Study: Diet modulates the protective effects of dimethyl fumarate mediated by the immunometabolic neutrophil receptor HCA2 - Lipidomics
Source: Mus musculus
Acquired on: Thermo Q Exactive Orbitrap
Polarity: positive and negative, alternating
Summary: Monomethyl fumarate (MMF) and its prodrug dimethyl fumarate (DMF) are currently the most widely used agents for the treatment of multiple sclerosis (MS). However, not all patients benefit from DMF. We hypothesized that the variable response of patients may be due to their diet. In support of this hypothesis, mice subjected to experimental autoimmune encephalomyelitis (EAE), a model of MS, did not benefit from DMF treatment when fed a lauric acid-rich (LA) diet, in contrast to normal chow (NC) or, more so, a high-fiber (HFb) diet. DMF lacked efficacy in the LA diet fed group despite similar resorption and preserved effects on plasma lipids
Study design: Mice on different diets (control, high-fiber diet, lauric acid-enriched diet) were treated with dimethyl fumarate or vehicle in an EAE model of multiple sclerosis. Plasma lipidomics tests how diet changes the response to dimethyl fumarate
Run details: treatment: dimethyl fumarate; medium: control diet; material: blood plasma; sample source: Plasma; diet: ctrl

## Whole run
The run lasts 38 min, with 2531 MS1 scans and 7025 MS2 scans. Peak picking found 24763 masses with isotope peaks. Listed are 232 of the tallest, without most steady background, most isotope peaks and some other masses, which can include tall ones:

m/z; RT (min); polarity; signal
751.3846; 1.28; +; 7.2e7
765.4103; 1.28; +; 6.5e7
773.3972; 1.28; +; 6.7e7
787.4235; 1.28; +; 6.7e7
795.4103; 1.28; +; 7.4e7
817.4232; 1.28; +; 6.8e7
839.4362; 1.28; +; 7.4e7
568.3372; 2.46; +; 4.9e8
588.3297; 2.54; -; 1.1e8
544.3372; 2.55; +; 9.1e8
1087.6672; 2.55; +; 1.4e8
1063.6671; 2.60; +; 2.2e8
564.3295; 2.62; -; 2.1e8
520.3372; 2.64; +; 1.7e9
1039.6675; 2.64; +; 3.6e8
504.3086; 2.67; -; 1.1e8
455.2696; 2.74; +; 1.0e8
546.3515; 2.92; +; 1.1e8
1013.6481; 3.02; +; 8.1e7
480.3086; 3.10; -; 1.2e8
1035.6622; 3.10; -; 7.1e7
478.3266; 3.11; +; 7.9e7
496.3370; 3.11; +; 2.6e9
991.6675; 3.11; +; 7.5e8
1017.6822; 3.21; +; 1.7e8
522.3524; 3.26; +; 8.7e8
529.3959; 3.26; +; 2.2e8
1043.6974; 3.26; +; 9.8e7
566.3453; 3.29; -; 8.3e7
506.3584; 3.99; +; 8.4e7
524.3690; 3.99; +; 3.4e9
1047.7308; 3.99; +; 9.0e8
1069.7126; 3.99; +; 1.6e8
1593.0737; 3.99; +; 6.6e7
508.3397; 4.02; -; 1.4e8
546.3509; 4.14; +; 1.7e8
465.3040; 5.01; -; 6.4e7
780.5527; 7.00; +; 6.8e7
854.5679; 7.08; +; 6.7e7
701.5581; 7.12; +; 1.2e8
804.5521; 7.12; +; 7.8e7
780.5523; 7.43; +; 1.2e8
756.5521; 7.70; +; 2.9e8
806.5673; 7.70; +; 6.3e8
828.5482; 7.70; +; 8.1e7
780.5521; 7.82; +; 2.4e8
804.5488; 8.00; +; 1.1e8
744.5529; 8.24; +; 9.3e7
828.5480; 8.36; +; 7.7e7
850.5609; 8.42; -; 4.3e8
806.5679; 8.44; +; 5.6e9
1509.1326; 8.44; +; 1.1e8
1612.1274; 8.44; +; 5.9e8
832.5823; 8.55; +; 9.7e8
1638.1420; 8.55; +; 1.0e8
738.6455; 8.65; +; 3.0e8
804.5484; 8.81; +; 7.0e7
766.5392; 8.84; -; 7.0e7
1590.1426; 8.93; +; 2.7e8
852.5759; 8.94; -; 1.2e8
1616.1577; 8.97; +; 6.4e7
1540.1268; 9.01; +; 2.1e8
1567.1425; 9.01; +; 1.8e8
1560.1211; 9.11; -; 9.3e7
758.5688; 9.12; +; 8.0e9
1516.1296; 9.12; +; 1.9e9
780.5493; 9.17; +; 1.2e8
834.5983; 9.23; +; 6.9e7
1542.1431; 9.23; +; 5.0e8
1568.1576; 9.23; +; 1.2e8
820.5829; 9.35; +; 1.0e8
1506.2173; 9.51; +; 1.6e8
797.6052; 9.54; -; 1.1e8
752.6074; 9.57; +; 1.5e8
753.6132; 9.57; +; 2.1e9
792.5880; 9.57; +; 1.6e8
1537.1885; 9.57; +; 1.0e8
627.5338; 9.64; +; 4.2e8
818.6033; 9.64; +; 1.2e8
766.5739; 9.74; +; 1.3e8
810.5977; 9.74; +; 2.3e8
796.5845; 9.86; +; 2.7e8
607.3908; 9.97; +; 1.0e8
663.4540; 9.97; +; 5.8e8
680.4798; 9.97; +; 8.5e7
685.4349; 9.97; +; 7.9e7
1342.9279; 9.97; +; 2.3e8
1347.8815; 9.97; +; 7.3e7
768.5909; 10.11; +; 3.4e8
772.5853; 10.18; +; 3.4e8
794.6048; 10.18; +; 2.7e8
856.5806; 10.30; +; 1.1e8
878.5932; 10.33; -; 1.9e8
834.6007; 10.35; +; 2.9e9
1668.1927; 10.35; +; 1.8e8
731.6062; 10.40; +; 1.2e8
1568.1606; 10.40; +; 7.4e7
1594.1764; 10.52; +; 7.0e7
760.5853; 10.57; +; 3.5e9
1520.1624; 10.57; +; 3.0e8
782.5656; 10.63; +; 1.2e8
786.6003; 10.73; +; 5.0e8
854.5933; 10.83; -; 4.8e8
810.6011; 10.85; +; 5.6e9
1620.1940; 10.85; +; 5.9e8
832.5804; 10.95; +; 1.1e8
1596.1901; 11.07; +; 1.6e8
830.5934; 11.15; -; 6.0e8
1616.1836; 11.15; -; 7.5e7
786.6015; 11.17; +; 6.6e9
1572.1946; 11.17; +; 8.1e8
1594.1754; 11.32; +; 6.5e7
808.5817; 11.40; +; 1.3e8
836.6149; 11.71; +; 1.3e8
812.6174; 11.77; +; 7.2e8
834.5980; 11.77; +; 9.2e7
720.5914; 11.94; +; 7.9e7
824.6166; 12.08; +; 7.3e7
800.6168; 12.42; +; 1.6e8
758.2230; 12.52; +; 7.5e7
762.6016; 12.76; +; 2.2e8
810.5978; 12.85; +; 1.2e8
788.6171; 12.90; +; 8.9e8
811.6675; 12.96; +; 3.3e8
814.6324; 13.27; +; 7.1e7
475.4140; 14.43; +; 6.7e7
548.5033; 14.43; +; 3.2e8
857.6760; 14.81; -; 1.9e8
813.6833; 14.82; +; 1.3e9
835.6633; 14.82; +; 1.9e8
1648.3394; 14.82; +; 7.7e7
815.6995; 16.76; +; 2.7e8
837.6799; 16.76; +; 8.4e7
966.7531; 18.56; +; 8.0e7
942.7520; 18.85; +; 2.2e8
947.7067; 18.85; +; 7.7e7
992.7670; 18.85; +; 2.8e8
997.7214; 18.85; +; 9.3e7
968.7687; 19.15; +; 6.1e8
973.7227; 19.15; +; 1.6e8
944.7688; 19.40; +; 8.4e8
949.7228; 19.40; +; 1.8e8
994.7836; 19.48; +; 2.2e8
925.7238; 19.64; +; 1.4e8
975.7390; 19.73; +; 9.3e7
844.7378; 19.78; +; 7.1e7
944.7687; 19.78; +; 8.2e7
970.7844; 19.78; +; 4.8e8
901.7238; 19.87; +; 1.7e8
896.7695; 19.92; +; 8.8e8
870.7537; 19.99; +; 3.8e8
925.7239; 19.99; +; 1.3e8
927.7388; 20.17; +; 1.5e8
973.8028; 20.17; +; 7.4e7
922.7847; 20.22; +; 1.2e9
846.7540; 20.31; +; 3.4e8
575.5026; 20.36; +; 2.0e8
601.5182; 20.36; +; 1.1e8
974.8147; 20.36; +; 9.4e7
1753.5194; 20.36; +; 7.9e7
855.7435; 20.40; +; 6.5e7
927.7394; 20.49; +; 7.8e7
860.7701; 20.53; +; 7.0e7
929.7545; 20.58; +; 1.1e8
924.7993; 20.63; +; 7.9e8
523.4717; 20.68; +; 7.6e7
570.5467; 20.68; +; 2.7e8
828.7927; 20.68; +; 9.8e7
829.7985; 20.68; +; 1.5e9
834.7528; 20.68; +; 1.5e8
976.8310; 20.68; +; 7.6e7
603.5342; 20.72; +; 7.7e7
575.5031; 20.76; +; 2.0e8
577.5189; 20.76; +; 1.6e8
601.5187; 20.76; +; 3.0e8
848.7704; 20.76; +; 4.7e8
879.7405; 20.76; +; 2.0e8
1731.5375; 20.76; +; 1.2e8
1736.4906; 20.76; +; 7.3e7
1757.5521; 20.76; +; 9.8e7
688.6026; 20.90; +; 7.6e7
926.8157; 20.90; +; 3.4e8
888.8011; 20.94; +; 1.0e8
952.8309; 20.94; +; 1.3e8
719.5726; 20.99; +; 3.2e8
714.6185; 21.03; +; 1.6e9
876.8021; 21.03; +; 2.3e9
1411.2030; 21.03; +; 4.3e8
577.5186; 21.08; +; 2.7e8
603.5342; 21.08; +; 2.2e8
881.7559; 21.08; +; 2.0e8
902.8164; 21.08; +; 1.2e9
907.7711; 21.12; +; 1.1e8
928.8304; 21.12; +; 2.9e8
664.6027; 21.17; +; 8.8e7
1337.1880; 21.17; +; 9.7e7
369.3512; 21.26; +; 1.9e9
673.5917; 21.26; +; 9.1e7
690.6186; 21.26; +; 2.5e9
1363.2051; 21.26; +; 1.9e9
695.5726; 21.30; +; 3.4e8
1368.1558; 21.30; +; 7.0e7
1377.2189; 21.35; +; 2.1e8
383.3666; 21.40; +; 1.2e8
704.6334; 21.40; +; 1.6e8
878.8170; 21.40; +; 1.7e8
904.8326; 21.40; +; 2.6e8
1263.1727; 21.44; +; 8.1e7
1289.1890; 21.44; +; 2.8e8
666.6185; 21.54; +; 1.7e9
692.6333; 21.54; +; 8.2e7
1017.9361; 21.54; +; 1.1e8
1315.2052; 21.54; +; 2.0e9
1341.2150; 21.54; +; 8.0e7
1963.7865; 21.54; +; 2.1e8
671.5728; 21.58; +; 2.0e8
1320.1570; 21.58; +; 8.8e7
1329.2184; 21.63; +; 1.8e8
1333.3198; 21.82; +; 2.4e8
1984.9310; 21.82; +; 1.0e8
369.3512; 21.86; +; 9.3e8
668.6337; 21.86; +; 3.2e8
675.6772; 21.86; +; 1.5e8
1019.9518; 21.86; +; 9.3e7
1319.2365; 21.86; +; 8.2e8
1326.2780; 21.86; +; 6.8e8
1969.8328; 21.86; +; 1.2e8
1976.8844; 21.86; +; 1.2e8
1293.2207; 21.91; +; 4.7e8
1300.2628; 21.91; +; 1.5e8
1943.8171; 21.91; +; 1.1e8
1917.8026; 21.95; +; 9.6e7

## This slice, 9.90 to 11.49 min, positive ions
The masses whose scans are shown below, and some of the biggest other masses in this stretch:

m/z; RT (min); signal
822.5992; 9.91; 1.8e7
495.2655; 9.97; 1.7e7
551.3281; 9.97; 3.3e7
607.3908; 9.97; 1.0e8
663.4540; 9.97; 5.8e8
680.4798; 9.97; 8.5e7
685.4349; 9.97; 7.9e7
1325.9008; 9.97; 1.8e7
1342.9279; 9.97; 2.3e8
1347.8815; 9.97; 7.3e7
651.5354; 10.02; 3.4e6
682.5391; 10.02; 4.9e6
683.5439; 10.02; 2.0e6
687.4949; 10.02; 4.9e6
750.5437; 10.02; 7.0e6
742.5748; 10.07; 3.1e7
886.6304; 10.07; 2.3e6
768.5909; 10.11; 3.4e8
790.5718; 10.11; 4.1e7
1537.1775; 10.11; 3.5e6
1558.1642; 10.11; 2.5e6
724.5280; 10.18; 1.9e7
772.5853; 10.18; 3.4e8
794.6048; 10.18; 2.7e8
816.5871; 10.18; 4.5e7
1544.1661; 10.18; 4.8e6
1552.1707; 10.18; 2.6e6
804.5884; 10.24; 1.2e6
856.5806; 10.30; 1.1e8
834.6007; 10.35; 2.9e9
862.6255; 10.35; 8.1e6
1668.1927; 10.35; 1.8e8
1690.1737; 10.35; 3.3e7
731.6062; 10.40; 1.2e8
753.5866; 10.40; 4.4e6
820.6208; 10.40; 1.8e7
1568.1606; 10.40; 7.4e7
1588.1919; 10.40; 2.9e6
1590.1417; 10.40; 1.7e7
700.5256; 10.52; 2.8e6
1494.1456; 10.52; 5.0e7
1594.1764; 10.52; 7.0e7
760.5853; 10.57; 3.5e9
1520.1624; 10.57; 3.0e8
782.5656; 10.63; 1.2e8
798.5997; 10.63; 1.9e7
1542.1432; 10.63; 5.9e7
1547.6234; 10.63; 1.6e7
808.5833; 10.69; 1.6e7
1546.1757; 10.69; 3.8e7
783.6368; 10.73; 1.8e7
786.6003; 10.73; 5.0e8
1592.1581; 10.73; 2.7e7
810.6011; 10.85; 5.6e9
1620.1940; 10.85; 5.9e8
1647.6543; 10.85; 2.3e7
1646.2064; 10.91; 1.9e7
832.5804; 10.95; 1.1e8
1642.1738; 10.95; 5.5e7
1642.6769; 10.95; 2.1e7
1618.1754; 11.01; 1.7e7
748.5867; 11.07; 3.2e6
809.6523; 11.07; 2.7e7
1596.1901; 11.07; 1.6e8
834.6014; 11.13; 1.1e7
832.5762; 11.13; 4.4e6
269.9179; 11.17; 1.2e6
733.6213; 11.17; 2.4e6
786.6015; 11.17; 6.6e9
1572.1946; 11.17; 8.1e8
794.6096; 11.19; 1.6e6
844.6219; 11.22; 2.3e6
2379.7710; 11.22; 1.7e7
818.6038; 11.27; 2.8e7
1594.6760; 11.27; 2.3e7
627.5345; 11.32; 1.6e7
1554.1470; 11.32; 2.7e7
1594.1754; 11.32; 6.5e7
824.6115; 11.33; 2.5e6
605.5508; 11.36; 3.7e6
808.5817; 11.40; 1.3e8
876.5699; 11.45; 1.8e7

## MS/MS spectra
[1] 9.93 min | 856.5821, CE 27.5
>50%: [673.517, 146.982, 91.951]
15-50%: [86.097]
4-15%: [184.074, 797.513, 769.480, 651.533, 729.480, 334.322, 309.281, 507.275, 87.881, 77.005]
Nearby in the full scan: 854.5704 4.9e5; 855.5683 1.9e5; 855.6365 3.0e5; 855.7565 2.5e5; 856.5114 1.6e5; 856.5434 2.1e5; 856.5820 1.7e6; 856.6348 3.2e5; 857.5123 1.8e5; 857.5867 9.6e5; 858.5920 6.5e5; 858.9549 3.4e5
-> Lipid PC 40:6 (C48H84NO8P, [M+Na]+); chains and positions are not fixed. (p = 0.91).
Annotated peaks:
  m/z 86.097 C5H12N+
  m/z 146.982 C2H5NaO4P+
  m/z 309.281 C20H37O2+
  m/z 769.480 C43H71NaO8P+ (loss of C5H13N)
  m/z 797.513 C45H75NaO8P+ (loss of C3H9N)

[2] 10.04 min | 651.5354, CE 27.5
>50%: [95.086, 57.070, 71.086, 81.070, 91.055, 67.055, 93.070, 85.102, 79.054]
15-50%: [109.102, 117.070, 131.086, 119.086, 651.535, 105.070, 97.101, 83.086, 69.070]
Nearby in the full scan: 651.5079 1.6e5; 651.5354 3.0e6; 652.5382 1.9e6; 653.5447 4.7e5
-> Tentative composition C43H71O4+.
Annotated peaks:
  m/z 57.070 C4H9+
  m/z 67.055 C5H7+
  m/z 69.070 C5H9+
  m/z 71.086 C5H11+
  m/z 79.054 C6H7+
  m/z 81.070 C6H9+
  m/z 83.086 C6H11+
  m/z 85.102 C6H13+
  m/z 91.055 C7H7+
  m/z 93.070 C7H9+
  m/z 95.086 C7H11+
  m/z 97.101 C7H13+
  m/z 105.070 C8H9+
  m/z 109.102 C8H13+
  m/z 117.070 C9H9+
  m/z 119.086 C9H11+
  m/z 131.086 C10H11+
  m/z 651.535 C43H71O4+ precursor

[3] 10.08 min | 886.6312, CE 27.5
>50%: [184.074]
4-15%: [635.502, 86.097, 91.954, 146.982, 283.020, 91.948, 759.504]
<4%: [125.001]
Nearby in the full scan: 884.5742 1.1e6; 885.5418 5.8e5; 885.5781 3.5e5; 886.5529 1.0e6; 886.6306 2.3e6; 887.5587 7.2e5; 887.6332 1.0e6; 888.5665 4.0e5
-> Ion C52H89NO8P+, likely [M+H]+ of C52H88NO8P; structure open. (p = 0.85). Likely class: Glycerophospholipids.
Annotated peaks:
  m/z 86.097 C5H12N+
  m/z 184.074 C5H15NO4P+

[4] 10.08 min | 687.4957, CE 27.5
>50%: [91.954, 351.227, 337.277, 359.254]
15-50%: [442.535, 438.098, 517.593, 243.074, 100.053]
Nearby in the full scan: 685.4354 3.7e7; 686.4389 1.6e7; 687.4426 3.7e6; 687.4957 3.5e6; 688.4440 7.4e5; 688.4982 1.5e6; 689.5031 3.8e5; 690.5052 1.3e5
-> Tentative composition C43H68NaO5+. Another ion of the same compound would help confirm this. The spectrum may be mixed.

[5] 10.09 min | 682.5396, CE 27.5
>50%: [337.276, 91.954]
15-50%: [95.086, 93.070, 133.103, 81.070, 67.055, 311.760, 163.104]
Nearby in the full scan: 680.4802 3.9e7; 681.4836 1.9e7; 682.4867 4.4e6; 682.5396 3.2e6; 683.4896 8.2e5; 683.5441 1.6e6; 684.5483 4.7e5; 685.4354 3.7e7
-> Tentative composition C43H72NO5+. The spectrum may be mixed.
Annotated peaks:
  m/z 67.055 C5H7+
  m/z 81.070 C6H9+
  m/z 93.070 C7H9+
  m/z 95.086 C7H11+
  m/z 133.103 C10H13+
  m/z 337.276 C21H37O3+

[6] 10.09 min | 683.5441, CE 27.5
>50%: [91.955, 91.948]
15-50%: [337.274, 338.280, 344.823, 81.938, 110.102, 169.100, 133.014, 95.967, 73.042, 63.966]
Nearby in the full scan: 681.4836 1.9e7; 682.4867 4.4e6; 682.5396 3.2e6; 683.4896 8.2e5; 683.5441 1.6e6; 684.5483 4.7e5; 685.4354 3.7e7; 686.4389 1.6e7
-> Tentative composition C43H72NO5+. What was isolated is the M+1 isotope of that ion.

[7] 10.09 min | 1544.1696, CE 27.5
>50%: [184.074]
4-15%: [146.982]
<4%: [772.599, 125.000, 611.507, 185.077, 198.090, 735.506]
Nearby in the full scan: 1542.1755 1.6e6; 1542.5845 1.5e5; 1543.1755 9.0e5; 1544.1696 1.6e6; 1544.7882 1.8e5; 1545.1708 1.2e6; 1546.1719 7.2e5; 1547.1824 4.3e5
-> Tentative composition C86H165N2O16P2+.
Annotated peaks:
  m/z 184.074 C5H15NO4P+

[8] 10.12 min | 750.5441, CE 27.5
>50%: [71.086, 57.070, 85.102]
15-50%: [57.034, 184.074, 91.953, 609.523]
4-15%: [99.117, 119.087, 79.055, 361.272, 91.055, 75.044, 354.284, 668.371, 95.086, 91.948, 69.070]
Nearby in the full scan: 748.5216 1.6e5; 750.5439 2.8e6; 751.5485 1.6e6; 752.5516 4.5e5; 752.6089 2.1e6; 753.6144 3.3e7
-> Ion formula C43H77NO7P+; adduct and structure open. A better scan would help confirm this. (p = 0.90).
Annotated peaks:
  m/z 57.034 C3H5O+
  m/z 57.070 C4H9+
  m/z 69.070 C5H9+
  m/z 71.086 C5H11+
  m/z 75.044 C3H7O2+
  m/z 79.055 C6H7+
  m/z 85.102 C6H13+
  m/z 91.055 C7H7+
  m/z 95.086 C7H11+
  m/z 99.117 C7H15+
  m/z 119.087 C9H11+
  m/z 184.074 C5H15NO4P+

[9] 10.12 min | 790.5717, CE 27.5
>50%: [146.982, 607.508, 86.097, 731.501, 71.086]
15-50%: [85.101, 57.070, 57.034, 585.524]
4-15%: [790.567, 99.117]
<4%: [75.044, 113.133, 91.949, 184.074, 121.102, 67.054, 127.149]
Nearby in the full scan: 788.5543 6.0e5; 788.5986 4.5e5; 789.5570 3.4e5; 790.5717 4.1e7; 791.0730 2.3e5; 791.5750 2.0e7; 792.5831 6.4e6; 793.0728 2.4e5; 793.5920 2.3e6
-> Ion C44H82NNaO7P+, likely [M+Na]+ of C44H82NO7P; structure open. (p = 0.77). Likely class: Glycerophospholipids.
Annotated peaks:
  m/z 57.034 C3H5O+
  m/z 57.070 C4H9+
  m/z 71.086 C5H11+
  m/z 85.101 C6H13+
  m/z 86.097 C5H12N+
  m/z 99.117 C7H15+
  m/z 146.982 C2H5NaO4P+
  m/z 731.501 C41H73NaO7P+ (loss of C3H9N)
  m/z 790.567 C44H82NNaO7P+ precursor

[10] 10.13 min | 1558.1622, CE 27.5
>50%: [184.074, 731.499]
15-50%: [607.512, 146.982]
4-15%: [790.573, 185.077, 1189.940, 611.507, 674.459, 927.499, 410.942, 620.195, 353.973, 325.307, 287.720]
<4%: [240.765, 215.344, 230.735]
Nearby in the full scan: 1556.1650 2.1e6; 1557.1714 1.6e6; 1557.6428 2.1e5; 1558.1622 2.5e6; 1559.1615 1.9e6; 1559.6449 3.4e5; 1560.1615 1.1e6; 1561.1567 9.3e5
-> Likely the lipid PC O-36:4 (C44H82NO7P, [2M+Na]+). Another ion of the same compound would help confirm this. (p = 0.83)

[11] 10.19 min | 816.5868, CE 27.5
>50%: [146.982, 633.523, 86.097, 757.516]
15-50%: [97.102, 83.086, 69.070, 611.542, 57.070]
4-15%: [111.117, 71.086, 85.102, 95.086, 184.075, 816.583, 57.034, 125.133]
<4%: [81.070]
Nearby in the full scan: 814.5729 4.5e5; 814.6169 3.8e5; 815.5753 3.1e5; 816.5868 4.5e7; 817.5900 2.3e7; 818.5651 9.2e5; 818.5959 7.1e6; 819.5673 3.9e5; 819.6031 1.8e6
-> Likely the lipid PC O-38:5 (C46H84NO7P, [M+Na]+). Another ion of the same compound would help confirm this. (p = 0.90).
Annotated peaks:
  m/z 57.034 C3H5O+
  m/z 57.070 C4H9+
  m/z 69.070 C5H9+
  m/z 71.086 C5H11+
  m/z 83.086 C6H11+
  m/z 85.102 C6H13+
  m/z 86.097 C5H12N+
  m/z 95.086 C7H11+
  m/z 97.102 C7H13+
  m/z 111.117 C8H15+
  m/z 125.133 C9H17+
  m/z 146.982 C2H5NaO4P+
  m/z 757.516 C43H75NaO7P+ (loss of C3H9N)
  m/z 816.583 C46H84NNaO7P+ precursor

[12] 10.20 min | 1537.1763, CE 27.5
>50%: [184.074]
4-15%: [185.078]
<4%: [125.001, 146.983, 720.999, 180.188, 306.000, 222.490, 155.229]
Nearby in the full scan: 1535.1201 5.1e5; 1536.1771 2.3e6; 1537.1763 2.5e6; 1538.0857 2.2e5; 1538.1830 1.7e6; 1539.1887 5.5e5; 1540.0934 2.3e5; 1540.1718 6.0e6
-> Likely the lipid PC 34:1 (C42H82NO8P, [2M+NH4]+). Another ion of the same compound would help confirm this. (p = 0.84).
Annotated peaks:
  m/z 184.074 C5H15NO4P+

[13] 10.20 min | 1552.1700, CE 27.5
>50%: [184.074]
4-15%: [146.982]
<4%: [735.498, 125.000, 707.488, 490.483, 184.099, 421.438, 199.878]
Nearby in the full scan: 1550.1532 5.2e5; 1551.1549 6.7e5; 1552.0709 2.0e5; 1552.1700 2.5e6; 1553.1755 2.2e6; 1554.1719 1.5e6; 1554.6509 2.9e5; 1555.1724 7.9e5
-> [M+H]+ of C83H164N4O17P2; a weak lead is CCCCCCCCCCCCCC(=O)NC(COCCC(CCCCCCC)OC(=O)CCCCCCCCCCC)COP(=O)(O)OCCNC(=O)NCCOP(=O)(O)OCC(COCCC(CCCCCCC)OC(=O)CCCCCCCCCCC)NC(=O)CCCCCCCCCCCCC or something close to it. A better scan would help confirm this. (p = 0.54).
Annotated peaks:
  m/z 184.074 C5H15NO4P+

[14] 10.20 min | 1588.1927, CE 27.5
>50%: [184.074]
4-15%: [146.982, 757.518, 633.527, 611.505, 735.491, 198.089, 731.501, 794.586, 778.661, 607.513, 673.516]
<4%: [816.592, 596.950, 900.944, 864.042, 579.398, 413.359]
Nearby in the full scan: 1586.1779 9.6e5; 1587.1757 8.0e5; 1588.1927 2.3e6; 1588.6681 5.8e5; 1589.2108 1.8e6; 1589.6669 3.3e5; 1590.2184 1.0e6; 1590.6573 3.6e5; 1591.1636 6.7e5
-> Likely the lipid PC O-38:5 (C46H84NO7P, [2M+H]+). Another ion of the same compound would help confirm this. (p = 0.82).
Annotated peaks:
  m/z 184.074 C5H15NO4P+
  m/z 198.089 C6H17NO4P+

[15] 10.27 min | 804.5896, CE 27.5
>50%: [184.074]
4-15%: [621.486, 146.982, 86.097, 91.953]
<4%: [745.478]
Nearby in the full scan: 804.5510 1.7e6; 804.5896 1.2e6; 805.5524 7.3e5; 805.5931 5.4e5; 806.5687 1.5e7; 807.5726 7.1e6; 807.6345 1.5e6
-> Tentative composition C47H83NO7P+. This spectrum alone may not be enough to confirm it. (p = 0.63) The spectrum may be mixed.
Annotated peaks:
  m/z 86.097 C5H12N+
  m/z 184.074 C5H15NO4P+

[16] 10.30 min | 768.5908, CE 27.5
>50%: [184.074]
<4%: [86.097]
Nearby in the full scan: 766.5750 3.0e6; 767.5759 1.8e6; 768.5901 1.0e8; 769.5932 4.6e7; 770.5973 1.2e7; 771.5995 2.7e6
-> Comes out with scan 9, and together they fit one molecule, C44H82NO7P, as [M+Na]+ there and [M+H]+ here. Lipid PC O-36:4 (C44H82NO7P, [M+H]+); chains and positions are not fixed. (p = 0.93).
Annotated peaks:
  m/z 184.074 C5H15NO4P+

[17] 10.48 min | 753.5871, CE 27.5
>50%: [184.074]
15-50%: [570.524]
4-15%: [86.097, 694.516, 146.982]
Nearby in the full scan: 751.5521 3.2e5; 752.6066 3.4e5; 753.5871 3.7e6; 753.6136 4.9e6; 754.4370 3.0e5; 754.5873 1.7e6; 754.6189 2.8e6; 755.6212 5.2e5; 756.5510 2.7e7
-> Ion formula C41H83N2NaO6P+; adduct and structure open. (p = 0.91). Likely class: Sphingolipids.
Annotated peaks:
  m/z 86.097 C5H12N+
  m/z 146.982 C2H5NaO4P+
  m/z 694.516 C38H74NNaO6P+ (loss of C3H9N)

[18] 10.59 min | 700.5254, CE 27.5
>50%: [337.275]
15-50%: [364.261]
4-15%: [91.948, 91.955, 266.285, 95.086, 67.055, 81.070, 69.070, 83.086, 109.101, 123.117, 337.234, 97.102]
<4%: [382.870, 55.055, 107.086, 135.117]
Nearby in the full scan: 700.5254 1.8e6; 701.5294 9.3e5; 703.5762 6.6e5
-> Ion formula C39H75NO7P+; adduct and structure open. (p = 1.00).
Annotated peaks:
  m/z 67.055 C5H7+
  m/z 69.070 C5H9+
  m/z 81.070 C6H9+
  m/z 83.086 C6H11+
  m/z 95.086 C7H11+
  m/z 97.102 C7H13+
  m/z 109.101 C8H13+
  m/z 123.117 C9H15+
  m/z 266.285 C18H36N+
  m/z 337.275 C21H37O3+
  m/z 364.261 C18H39NO4P+

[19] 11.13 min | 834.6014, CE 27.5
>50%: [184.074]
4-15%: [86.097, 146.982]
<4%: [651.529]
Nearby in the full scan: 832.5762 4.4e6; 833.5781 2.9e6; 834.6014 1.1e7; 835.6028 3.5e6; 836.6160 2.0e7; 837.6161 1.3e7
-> Lipid PC 40:6 (C48H84NO8P, [M+H]+); chains and positions are not fixed. (p = 0.96).
Annotated peaks:
  m/z 86.097 C5H12N+
  m/z 184.074 C5H15NO4P+

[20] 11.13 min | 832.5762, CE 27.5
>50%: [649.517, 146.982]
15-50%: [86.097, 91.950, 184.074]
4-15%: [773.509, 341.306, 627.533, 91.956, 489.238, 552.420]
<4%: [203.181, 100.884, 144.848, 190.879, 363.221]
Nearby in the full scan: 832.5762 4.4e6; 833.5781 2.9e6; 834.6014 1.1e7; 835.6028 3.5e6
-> Ion C46H84NNaO8P+, likely [M+Na]+ of C46H84NO8P; structure open. (p = 0.95). Likely class: Glycerophospholipids.
Annotated peaks:
  m/z 86.097 C5H12N+
  m/z 146.982 C2H5NaO4P+
  m/z 341.306 C21H41O3+
  m/z 489.238 C25H39NaO6P+
  m/z 773.509 C43H75NaO8P+ (loss of C3H9N)

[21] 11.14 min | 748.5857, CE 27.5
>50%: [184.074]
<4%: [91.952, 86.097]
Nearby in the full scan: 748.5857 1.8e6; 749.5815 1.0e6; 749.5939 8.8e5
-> Lipid: PC 33:0 (C41H82NO8P, [M+H]+).
Annotated peaks:
  m/z 184.074 C5H15NO4P+

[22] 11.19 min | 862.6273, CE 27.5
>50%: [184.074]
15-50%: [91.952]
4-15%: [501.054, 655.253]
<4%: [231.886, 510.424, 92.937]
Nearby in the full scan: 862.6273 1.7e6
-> Lipid: PC 42:6 (C50H88NO8P, [M+H]+).
Annotated peaks:
  m/z 184.074 C5H15NO4P+

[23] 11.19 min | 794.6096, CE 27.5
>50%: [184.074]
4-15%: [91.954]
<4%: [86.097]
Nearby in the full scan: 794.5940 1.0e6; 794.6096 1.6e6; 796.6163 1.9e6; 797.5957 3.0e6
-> ether phosphatidylcholine; PC O-38:5; C46H84NO7P; [M+H]+.
Annotated peaks:
  m/z 184.074 C5H15NO4P+

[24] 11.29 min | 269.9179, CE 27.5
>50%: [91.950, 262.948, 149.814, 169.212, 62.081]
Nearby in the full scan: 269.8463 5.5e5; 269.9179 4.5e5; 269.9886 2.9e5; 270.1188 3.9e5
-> Likely inorganic or metal-containing ion. (p = 0.65) The spectrum may be mixed.

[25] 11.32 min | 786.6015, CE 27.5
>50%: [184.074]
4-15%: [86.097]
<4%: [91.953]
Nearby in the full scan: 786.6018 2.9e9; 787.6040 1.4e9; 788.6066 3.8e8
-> [M+H]+ of PC 36:2, C44H84NO8P (rule-based lipid annotation).
Annotated peaks:
  m/z 86.097 C5H12N+
  m/z 184.074 C5H15NO4P+

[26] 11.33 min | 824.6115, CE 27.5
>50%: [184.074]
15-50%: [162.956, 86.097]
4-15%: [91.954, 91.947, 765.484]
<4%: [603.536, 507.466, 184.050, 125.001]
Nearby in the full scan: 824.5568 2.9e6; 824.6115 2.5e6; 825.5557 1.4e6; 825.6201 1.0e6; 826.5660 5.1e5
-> Ion C47H87NO8P+, likely [M+H]+ of C47H86NO8P; structure open. (p = 0.95). Likely class: Glycerophospholipids.
Annotated peaks:
  m/z 86.097 C5H12N+
  m/z 184.074 C5H15NO4P+

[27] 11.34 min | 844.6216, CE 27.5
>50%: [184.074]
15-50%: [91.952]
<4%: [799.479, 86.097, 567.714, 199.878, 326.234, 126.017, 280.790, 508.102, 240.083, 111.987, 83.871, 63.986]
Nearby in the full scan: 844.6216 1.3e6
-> ether phosphatidylcholine; PC O-42:8; C50H86NO7P; [M+H]+.
Annotated peaks:
  m/z 184.074 C5H15NO4P+

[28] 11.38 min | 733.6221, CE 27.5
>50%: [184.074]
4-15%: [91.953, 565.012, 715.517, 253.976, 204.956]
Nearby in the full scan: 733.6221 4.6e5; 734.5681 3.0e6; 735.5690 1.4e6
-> Fragments are those of a sphingomyelin. Mass fits SM 36:0;O2, C41H85N2O6P, as [M+H]+.
Annotated peaks:
  m/z 184.074 C5H15NO4P+

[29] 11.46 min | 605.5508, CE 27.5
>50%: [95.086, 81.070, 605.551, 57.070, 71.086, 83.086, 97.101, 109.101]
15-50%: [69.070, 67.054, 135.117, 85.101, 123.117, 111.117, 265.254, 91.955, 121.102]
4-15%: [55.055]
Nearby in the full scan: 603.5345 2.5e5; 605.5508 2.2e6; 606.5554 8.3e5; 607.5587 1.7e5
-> Ion formula C39H73O4+; adduct and structure open. (p = 0.99). Likely class: Glycerolipids.
Annotated peaks:
  m/z 55.055 C4H7+
  m/z 57.070 C4H9+
  m/z 67.054 C5H7+
  m/z 69.070 C5H9+
  m/z 71.086 C5H11+
  m/z 81.070 C6H9+
  m/z 83.086 C6H11+
  m/z 85.101 C6H13+
  m/z 95.086 C7H11+
  m/z 97.101 C7H13+
  m/z 109.101 C8H13+
  m/z 111.117 C8H15+
  m/z 121.102 C9H13+
  m/z 123.117 C9H15+
  m/z 135.117 C10H15+
  m/z 265.254 C18H33O+
  m/z 605.551 C39H73O4+ precursor

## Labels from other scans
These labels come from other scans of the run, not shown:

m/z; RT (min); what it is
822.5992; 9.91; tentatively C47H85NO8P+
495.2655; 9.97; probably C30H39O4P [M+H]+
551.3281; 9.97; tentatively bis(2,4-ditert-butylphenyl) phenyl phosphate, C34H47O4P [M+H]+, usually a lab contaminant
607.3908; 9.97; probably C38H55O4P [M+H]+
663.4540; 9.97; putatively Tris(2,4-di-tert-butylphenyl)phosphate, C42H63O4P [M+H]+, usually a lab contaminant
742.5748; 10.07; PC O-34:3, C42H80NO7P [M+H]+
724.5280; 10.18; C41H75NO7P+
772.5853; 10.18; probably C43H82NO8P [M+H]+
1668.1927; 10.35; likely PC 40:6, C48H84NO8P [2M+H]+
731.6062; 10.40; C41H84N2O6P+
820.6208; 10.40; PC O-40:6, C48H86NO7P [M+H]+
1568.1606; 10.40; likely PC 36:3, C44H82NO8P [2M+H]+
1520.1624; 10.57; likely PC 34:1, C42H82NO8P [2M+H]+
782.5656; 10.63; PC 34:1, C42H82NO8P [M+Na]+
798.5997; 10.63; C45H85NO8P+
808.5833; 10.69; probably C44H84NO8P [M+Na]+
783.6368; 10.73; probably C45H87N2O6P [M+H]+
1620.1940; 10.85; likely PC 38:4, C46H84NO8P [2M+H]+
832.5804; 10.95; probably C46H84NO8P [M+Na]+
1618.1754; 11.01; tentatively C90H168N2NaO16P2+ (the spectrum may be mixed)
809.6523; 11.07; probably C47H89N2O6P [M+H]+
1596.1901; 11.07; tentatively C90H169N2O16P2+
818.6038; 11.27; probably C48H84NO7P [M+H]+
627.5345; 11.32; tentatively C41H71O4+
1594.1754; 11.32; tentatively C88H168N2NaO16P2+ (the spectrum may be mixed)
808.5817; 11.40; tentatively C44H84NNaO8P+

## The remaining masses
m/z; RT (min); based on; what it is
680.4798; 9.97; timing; probably [M+NH4]+ of the molecule that gives 663.4540 (putatively Tris(2,4-di-tert-butylphenyl)phosphate), usually a lab contaminant
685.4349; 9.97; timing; probably [M+Na]+ of the molecule that gives 663.4540 (putatively Tris(2,4-di-tert-butylphenyl)phosphate), usually a lab contaminant
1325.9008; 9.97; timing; probably [2M+H]+ of the molecule that gives 663.4540 (putatively Tris(2,4-di-tert-butylphenyl)phosphate), usually a lab contaminant
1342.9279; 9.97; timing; probably [2M+NH4]+ of the molecule that gives 663.4540 (putatively Tris(2,4-di-tert-butylphenyl)phosphate), usually a lab contaminant
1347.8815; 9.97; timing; probably [2M+Na]+ of the molecule that gives 663.4540 (putatively Tris(2,4-di-tert-butylphenyl)phosphate), usually a lab contaminant
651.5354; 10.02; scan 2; tentatively C43H71O4+
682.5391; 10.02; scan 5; tentatively C43H72NO5+ (the spectrum may be mixed)
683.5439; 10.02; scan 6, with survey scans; probably an isotope peak of 682.5391
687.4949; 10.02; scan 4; tentatively C43H68NaO5+ (the spectrum may be mixed)
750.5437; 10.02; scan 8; probably C43H77NO7P+
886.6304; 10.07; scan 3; probably C52H88NO8P [M+H]+
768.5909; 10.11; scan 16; PC O-36:4, C44H82NO7P [M+H]+
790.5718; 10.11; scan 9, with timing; probably [M+Na]+ of the molecule that gives 768.5909 (PC O-36:4)
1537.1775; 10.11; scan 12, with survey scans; probably an isotope peak of 1536.1766, and not the ion that its scan alone suggests
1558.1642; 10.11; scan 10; likely PC O-36:4, C44H82NO7P [2M+Na]+
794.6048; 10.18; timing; probably [M+H]+ of the molecule that gives 816.5871 (likely PC O-38:5)
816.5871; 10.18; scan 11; likely PC O-38:5, C46H84NO7P [M+Na]+
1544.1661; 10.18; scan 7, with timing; probably [2M+H]+ of the molecule that gives 772.5853 (C43H82NO8P)
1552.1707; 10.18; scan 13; tentatively CCCCCCCCCCCCCC(=O)NC(COCCC(CCCCCCC)OC(=O)CCCCCCCCCCC)COP(=O)(O)OCCNC(=O)NCCOP(=O)(O)OCC(COCCC(CCCCCCC)OC(=O)CCCCCCCCCCC)NC(=O)CCCCCCCCCCCCC or an isomer, C83H164N4O17P2 [M+H]+
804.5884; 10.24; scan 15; tentatively C47H83NO7P+ (the spectrum may be mixed)
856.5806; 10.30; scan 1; PC 40:6, C48H84NO8P [M+Na]+
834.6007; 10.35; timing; probably [M+H]+ of the molecule that gives 856.5806 (PC 40:6)
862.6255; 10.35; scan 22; PC 42:6, C50H88NO8P [M+H]+
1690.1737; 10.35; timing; probably [2M+Na]+ of the molecule that gives 856.5806 (PC 40:6)
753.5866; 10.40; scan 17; C41H83N2NaO6P+
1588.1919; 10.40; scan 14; likely PC O-38:5, C46H84NO7P [2M+H]+
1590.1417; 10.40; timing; probably [2M+Na]+ of the molecule that gives 1568.1606 (likely PC 36:3)
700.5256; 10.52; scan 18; C39H75NO7P+
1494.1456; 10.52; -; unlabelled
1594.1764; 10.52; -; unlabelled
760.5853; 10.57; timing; probably [M+H]+ of the molecule that gives 782.5656 (PC 34:1)
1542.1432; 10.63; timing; probably [2M+Na]+ of the molecule that gives 782.5656 (PC 34:1)
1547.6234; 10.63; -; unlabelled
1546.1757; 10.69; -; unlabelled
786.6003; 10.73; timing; probably [M+H]+ of the molecule that gives 808.5833 (C44H84NO8P)
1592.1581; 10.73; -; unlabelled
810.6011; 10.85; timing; probably [M+H]+ of the molecule that gives 1620.1940 (likely PC 38:4)
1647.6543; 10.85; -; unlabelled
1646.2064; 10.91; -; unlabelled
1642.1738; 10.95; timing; probably [2M+Na]+ of the molecule that gives 832.5804 (C46H84NO8P)
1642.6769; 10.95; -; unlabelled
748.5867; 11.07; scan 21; PC 33:0, C41H82NO8P [M+H]+
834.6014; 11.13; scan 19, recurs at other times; PC 40:6, C48H84NO8P [M+H]+ (perhaps background, or a peak's tail)
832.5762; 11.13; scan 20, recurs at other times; probably C46H84NO8P [M+Na]+ (perhaps background, or a peak's tail)
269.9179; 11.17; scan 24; probably an inorganic or metal-containing ion
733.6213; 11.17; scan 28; SM 36:0;O2, C41H85N2O6P [M+H]+
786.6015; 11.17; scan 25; PC 36:2, C44H84NO8P [M+H]+
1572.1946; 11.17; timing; probably [2M+H]+ of the molecule that gives 786.6015 (PC 36:2)
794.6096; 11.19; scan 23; PC O-38:5, C46H84NO7P [M+H]+
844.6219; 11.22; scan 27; PC O-42:8, C50H86NO7P [M+H]+
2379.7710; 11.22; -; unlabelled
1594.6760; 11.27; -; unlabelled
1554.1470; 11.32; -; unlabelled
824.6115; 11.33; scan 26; probably C47H86NO8P [M+H]+
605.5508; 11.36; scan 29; C39H73O4+
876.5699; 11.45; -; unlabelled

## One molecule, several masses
- At 9.97 min, 6 masses probably come from one molecule, putatively Tris(2,4-di-tert-butylphenyl)phosphate (C42H63O4P), usually a lab contaminant: 663.4540 [M+H]+, 685.4349 [M+Na]+, 680.4798 [M+NH4]+, 1325.9008 [2M+H]+, 1347.8815 [2M+Na]+ and 1342.9279 [2M+NH4]+.
- At 10.11 min, 2 masses probably come from one molecule, PC O-36:4 (C44H82NO7P): 768.5909 [M+H]+ and 790.5718 [M+Na]+.
- At 10.18 min, 2 masses probably come from one molecule, likely PC O-38:5 (C46H84NO7P): 816.5871 [M+Na]+ and 794.6048 [M+H]+.
- At 10.18 min, 2 masses probably come from one molecule, C43H82NO8P: 772.5853 [M+H]+ and 1544.1661 [2M+H]+.
- At 10.30 min, 3 masses probably come from one molecule, PC 40:6 (C48H84NO8P): 856.5806 [M+Na]+, 834.6007 [M+H]+ and 1690.1737 [2M+Na]+.
- At 10.40 min, 2 masses probably come from one molecule, likely PC 36:3 (C44H82NO8P): 1568.1606 [2M+H]+ and 1590.1417 [2M+Na]+.
- At 10.63 min, 3 masses probably come from one molecule, PC 34:1 (C42H82NO8P): 782.5656 [M+Na]+, 760.5853 [M+H]+ and 1542.1432 [2M+Na]+.
- At 10.69 min, 2 masses probably come from one molecule, C44H84NO8P: 808.5833 [M+Na]+ and 786.6003 [M+H]+.
- At 10.85 min, 2 masses probably come from one molecule, likely PC 38:4 (C46H84NO8P): 1620.1940 [2M+H]+ and 810.6011 [M+H]+.
- At 10.95 min, 2 masses probably come from one molecule, C46H84NO8P: 832.5804 [M+Na]+ and 1642.1738 [2M+Na]+.
- At 11.17 min, 2 masses probably come from one molecule, PC 36:2 (C44H84NO8P): 786.6015 [M+H]+ and 1572.1946 [2M+H]+.